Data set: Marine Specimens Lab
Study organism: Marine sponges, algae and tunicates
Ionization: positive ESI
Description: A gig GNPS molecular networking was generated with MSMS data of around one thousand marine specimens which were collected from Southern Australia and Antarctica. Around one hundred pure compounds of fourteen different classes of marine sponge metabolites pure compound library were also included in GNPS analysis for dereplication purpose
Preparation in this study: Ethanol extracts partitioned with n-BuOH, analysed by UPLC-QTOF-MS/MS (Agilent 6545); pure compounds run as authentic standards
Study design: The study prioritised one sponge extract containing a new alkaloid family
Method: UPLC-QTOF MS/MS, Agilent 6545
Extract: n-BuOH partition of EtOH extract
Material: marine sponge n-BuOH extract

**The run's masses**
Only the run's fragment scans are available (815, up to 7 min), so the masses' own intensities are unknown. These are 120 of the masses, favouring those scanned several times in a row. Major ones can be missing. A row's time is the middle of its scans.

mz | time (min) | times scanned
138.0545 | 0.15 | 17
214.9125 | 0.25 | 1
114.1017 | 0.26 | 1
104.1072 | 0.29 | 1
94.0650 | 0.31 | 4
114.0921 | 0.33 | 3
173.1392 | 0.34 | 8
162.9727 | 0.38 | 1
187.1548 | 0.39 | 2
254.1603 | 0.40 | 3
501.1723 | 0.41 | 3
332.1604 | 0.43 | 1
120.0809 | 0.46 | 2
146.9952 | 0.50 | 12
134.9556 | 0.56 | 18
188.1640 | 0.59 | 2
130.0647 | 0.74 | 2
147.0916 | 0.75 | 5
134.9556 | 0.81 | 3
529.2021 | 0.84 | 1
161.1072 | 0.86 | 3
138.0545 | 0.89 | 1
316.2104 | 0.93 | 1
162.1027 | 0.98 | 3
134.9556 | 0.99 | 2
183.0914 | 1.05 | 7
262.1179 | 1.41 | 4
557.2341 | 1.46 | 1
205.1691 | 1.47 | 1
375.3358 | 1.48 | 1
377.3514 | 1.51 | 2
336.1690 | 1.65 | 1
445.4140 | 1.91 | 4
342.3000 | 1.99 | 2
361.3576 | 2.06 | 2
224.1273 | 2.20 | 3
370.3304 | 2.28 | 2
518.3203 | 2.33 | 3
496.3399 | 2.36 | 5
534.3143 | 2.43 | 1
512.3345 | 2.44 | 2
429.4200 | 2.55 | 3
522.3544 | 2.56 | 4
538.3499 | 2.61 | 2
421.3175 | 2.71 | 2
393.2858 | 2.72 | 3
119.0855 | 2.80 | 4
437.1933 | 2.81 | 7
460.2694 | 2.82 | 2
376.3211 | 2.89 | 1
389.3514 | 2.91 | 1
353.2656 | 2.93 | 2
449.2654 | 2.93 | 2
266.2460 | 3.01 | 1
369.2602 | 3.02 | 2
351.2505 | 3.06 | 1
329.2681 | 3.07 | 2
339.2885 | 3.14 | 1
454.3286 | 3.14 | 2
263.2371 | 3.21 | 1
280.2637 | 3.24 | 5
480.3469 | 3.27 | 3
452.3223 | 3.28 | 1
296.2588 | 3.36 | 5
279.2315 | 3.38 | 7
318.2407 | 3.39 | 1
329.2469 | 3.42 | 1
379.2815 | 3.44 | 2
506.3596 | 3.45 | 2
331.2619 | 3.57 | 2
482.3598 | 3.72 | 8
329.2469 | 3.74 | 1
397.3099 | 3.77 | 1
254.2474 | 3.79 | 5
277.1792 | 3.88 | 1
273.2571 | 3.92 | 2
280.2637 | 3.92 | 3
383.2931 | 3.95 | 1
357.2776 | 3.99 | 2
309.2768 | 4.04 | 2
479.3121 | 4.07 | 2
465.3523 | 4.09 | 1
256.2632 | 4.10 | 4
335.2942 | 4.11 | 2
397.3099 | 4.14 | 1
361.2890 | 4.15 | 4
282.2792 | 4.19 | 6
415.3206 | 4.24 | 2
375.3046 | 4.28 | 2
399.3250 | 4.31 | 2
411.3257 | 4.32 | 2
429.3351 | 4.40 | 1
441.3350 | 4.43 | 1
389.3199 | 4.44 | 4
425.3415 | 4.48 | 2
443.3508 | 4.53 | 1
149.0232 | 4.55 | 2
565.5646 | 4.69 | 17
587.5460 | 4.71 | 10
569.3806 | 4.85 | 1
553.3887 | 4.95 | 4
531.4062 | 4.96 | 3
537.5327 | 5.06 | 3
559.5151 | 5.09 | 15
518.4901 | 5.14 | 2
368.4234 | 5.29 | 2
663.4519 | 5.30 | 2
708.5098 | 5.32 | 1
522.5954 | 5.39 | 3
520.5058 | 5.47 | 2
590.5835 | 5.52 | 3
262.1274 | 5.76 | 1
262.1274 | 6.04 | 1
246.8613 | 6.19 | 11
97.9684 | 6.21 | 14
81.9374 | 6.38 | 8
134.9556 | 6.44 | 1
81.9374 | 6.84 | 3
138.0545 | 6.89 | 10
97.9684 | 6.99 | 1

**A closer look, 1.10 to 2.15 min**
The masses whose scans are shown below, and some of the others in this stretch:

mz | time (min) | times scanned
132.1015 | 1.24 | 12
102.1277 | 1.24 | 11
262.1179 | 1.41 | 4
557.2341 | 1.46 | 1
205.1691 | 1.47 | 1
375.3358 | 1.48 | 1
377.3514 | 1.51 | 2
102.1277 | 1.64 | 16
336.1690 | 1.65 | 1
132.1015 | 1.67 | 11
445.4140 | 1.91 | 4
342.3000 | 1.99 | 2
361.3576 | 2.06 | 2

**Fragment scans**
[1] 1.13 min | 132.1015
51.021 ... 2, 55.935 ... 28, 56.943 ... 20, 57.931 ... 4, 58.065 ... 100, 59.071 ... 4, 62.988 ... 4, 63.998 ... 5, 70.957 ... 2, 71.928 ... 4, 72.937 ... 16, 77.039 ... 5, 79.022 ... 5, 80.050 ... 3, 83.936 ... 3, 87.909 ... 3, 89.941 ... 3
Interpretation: Ion C6H14NO2+, likely [M+H]+ of C6H13NO2; structure open. Confidence 0.72. Likely class: Carboxylic acids and derivatives.
Fragment ions: 58.065 C3H8N+

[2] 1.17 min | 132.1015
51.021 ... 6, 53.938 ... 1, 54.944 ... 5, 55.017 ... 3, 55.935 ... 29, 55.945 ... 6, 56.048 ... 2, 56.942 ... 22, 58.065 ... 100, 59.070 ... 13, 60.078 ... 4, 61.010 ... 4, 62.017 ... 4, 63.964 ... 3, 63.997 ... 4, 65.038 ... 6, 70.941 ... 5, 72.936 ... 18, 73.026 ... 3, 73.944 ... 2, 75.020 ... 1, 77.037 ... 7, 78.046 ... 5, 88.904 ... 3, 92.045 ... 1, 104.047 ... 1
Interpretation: Ion C6H14NO2+, likely [M+H]+ of C6H13NO2; structure open. Confidence 0.71. Likely class: Carboxylic acids and derivatives.
Fragment ions: 58.065 C3H8N+ | 65.038 C5H5+

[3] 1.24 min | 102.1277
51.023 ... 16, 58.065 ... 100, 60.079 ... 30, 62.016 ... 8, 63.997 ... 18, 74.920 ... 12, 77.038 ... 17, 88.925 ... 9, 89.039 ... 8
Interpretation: Ion C6H16N+, likely [M+H]+ of C6H15N; structure open. Confidence 0.88. Likely class: Organonitrogen compounds.
Ranked candidates: Triethylamine, CCN(CC)CC as [M+H]+: 0.40 | trimethyl(propyl)azanium, CCC[N+](C)(C)C as [M]+: 0.22 | N,N-dimethylbutylamine, CCCCN(C)C as [M+H]+: 0.05 | diethyl(dimethyl)azanium, CC[N+](C)(C)CC as [M]+: 0.04 | other: 0.29
Fragment ions: 58.065 C3H8N+ | 60.079 C3H10N+

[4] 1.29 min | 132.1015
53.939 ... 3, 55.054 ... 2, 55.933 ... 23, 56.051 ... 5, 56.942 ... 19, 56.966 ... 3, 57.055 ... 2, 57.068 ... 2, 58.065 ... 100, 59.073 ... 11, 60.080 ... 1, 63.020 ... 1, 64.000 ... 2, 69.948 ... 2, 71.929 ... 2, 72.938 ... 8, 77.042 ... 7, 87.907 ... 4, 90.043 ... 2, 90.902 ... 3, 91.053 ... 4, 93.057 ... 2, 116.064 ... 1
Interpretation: Ion C6H14NO2+, likely [M+H]+ of C6H13NO2; structure open. Confidence 0.72. Likely class: Carboxylic acids and derivatives.
Fragment ions: 58.065 C3H8N+

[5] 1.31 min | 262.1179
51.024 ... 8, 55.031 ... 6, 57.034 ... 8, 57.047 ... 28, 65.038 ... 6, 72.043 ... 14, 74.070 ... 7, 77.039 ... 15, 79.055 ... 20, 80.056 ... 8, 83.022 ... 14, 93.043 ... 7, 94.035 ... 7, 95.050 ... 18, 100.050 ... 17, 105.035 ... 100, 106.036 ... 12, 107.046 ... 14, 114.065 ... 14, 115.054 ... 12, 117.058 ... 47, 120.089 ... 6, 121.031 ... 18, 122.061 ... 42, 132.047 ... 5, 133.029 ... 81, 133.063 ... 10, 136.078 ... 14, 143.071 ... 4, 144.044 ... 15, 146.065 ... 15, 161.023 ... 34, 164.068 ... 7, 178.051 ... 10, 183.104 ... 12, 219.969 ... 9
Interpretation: Best ion formula, uncertain: C13H16N3O3+. Confidence 0.59.
Fragment ions: 51.024 C4H3+ | 57.034 C3H5O+ | 65.038 C5H5+ | 72.043 C3H6NO+ | 77.039 C6H5+ | 79.055 C6H7+ | 95.050 C6H7O+ | 100.050 C3H6N3O+ | 105.035 C7H5O+ | 107.046 C2H7N2O3+ | 114.065 C4H8N3O+ | 115.054 C9H7+ | 122.061 C7H8NO+ | 133.029 C8H5O2+ | 143.071 C7H11O3+ | 144.044 C9H6NO+ | 161.023 C9H5O3+ | 178.051 C9H8NO3+

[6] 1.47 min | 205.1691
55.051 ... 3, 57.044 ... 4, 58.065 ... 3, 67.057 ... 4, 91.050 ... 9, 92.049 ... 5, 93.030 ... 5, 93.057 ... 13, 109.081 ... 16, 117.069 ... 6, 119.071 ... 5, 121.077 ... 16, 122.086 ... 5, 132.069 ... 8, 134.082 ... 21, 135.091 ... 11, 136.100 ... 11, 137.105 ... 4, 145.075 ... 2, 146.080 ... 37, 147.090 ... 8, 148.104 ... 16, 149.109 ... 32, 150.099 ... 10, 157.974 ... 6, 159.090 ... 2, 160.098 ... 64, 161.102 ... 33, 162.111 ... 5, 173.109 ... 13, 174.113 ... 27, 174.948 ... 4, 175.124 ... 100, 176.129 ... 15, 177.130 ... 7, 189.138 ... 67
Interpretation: Formula candidates: C13H21N2+ 0.42.

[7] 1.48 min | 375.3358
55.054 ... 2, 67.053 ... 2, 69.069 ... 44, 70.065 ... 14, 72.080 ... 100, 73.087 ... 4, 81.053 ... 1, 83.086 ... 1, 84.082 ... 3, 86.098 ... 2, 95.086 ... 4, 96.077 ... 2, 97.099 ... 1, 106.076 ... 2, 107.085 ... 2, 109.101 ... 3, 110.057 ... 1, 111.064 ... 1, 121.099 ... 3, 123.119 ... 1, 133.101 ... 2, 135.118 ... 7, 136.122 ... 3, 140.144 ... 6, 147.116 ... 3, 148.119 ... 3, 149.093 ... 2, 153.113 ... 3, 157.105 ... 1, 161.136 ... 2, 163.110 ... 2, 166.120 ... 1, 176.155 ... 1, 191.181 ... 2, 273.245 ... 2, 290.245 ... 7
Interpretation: Ion C24H43N2O+, likely [M+H]+ of C24H42N2O; structure open. Confidence 0.83.
Fragment ions: 69.069 C5H9+ | 70.065 C4H8N+ | 72.080 C4H10N+ | 135.118 C10H15+ | 140.144 C9H18N+

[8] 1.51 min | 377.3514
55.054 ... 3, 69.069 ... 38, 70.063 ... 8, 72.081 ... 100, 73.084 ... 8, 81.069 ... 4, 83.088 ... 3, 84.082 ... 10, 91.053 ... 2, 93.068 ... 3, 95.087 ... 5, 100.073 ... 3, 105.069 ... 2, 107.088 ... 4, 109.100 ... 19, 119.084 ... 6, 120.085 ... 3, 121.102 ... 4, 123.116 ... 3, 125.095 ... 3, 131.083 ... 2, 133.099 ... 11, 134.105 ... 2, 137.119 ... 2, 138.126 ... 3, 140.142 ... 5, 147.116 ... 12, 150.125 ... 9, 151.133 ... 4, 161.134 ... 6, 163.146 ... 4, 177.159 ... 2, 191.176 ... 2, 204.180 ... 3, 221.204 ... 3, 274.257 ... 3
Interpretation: Ion C24H45N2O+, likely [M+H]+ of C24H44N2O; structure open. Confidence 0.92.
Fragment ions: 69.069 C5H9+ | 72.081 C4H10N+ | 81.069 C6H9+ | 84.082 C5H10N+ | 95.087 C7H11+ | 119.084 C9H11+ | 140.142 C9H18N+ | 147.116 C11H15+ | 161.134 C12H17+

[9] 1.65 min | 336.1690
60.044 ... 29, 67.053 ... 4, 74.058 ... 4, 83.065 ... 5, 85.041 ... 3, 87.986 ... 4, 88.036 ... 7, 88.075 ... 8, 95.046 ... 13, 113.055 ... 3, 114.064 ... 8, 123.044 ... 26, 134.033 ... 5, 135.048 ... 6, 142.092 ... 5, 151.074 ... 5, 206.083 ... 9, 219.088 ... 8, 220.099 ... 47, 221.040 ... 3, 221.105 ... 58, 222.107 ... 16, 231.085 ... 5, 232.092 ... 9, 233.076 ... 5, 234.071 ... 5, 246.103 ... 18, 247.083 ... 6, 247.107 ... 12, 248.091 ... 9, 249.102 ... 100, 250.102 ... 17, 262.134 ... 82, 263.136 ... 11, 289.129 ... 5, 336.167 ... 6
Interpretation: Ion C20H22N3O2+, likely [M+H]+ of C20H21N3O2; structure open. Confidence 0.74.
Fragment ions: 60.044 C2H6NO+ | 88.075 C4H10NO+ | 123.044 C7H7O2+ | 151.074 C9H11O2+ | 221.105 C15H13N2+ | 246.103 C16H12N3+ | 249.102 C16H13N2O+ | 262.134 C17H16N3+ | 336.167 C20H22N3O2+ precursor

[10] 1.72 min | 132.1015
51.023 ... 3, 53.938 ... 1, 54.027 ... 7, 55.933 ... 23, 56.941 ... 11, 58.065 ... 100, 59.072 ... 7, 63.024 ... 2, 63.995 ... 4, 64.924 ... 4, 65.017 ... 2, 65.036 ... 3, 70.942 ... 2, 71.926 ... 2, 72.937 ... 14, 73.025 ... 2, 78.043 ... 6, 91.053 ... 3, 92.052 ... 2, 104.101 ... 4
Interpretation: Ion C6H14NO2+, likely [M+H]+ of C6H13NO2; structure open. Confidence 0.72. Likely class: Carboxylic acids and derivatives.
Fragment ions: 58.065 C3H8N+

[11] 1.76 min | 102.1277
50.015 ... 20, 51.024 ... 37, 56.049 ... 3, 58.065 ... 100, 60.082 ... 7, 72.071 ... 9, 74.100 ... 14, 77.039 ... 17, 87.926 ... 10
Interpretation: [M+H]+ of C6H15N, probably Triethylamine, CCN(CC)CC. Confidence 0.74. Likely class: Organonitrogen compounds.
Ranked candidates for C6H15N [M+H]+: Triethylamine, CCN(CC)CC: 0.74 | other: 0.26
Fragment ions: 58.065 C3H8N+ | 60.082 C3H10N+

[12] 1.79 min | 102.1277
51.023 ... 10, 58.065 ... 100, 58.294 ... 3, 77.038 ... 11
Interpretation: Ion C6H16N+, likely [M+H]+ of C6H15N; structure open. Confidence 0.96. Likely class: Organonitrogen compounds.
Ranked candidates for C6H15N [M+H]+: Triethylamine, CCN(CC)CC: 0.37 | 1,3-Dimethylbutylamine, CC(C)CC(C)N: 0.09 | 4-methylpentan-1-amine, CC(C)CCCN: 0.08 | other: 0.46
Fragment ions: 58.065 C3H8N+

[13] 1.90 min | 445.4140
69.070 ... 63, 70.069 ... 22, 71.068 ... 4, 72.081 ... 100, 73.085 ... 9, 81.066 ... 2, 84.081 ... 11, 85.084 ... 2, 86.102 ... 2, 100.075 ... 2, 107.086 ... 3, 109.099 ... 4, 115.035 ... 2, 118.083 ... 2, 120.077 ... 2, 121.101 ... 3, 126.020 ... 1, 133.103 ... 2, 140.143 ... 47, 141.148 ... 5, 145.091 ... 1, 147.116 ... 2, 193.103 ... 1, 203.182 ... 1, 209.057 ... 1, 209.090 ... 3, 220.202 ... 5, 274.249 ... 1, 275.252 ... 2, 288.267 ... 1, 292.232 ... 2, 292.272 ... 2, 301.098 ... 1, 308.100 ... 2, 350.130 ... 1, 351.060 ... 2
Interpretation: Tentatively CC(C)=CCNCCCCN(CC=C(C)C)CC1C(C)=CCC2C(C)(C)C(O)CCC12C (C29H52N2O, [M+H]+). Confidence 0.63.
Ranked candidates for C29H52N2O [M+H]+: CC(C)=CCNCCCCN(CC=C(C)C)CC1C(C)=CCC2C(C)(C)C(O)CCC12C: 0.63 | other: 0.37
Fragment ions: 69.070 C5H9+ | 72.081 C4H10N+ | 84.081 C5H10N+ | 140.143 C9H18N+

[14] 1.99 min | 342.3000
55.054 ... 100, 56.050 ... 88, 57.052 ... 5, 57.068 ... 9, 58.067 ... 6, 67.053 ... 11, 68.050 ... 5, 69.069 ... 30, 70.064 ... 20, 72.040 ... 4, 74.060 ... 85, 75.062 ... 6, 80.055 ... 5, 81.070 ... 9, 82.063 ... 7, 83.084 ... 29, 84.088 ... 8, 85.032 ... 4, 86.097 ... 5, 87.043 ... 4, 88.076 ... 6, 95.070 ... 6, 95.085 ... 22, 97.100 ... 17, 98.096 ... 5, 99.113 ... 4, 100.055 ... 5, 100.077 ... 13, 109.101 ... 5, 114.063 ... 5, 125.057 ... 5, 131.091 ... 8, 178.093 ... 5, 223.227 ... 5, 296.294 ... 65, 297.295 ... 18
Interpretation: Ion C20H40NO3+, likely [M+H]+ of C20H39NO3; structure open. Confidence 0.90. Likely class: Carboxylic acids and derivatives.
Fragment ions: 55.054 C4H7+ | 56.050 C3H6N+ | 57.068 C4H9+ | 67.053 C5H7+ | 68.050 C4H6N+ | 69.069 C5H9+ | 70.064 C4H8N+ | 74.060 C3H8NO+ | 81.070 C6H9+ | 83.084 C6H11+ | 86.097 C5H12N+ | 87.043 C4H7O2+ | 88.076 C4H10NO+ | 95.085 C7H11+ | 97.100 C7H13+ | 98.096 C6H12N+ | 100.077 C5H10NO+ | 109.101 C8H13+ | 296.294 C19H38NO+

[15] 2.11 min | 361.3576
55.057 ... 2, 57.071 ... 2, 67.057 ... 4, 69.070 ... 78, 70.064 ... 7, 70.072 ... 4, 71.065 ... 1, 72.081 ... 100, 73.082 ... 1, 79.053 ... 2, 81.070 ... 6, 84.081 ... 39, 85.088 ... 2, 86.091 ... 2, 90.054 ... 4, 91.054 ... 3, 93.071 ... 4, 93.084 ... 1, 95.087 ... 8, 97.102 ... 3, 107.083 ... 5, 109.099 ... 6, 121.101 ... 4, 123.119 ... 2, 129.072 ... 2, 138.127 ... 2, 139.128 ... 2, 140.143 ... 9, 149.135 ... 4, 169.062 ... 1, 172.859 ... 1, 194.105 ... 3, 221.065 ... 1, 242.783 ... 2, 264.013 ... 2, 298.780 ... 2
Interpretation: Ion C24H45N2+, likely [M+H]+ of C24H44N2; structure open. Confidence 0.89.
Fragment ions: 69.070 C5H9+ | 70.064 C4H8N+ | 72.081 C4H10N+ | 81.070 C6H9+ | 84.081 C5H10N+ | 95.087 C7H11+ | 140.143 C9H18N+

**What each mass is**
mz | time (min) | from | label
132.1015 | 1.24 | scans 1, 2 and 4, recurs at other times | probably C6H13NO2 [M+H]+ (perhaps background, or a peak's tail)
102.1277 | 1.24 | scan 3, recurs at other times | probably C6H15N [M+H]+ (perhaps background, or a peak's tail)
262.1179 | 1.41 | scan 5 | tentatively C13H16N3O3+
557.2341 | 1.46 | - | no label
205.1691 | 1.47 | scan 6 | no label
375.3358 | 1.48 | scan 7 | probably C24H42N2O [M+H]+
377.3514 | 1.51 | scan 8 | probably C24H44N2O [M+H]+
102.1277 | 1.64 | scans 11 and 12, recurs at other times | likely Triethylamine, C6H15N [M+H]+, usually a lab contaminant (perhaps background, or a peak's tail)
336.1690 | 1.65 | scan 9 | probably C20H21N3O2 [M+H]+
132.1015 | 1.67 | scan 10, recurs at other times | probably C6H13NO2 [M+H]+ (perhaps background, or a peak's tail)
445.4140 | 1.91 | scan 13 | tentatively CC(C)=CCNCCCCN(CC=C(C)C)CC1C(C)=CCC2C(C)(C)C(O)CCC12C, C29H52N2O [M+H]+
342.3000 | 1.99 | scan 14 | probably C20H39NO3 [M+H]+
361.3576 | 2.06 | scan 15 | probably C24H44N2 [M+H]+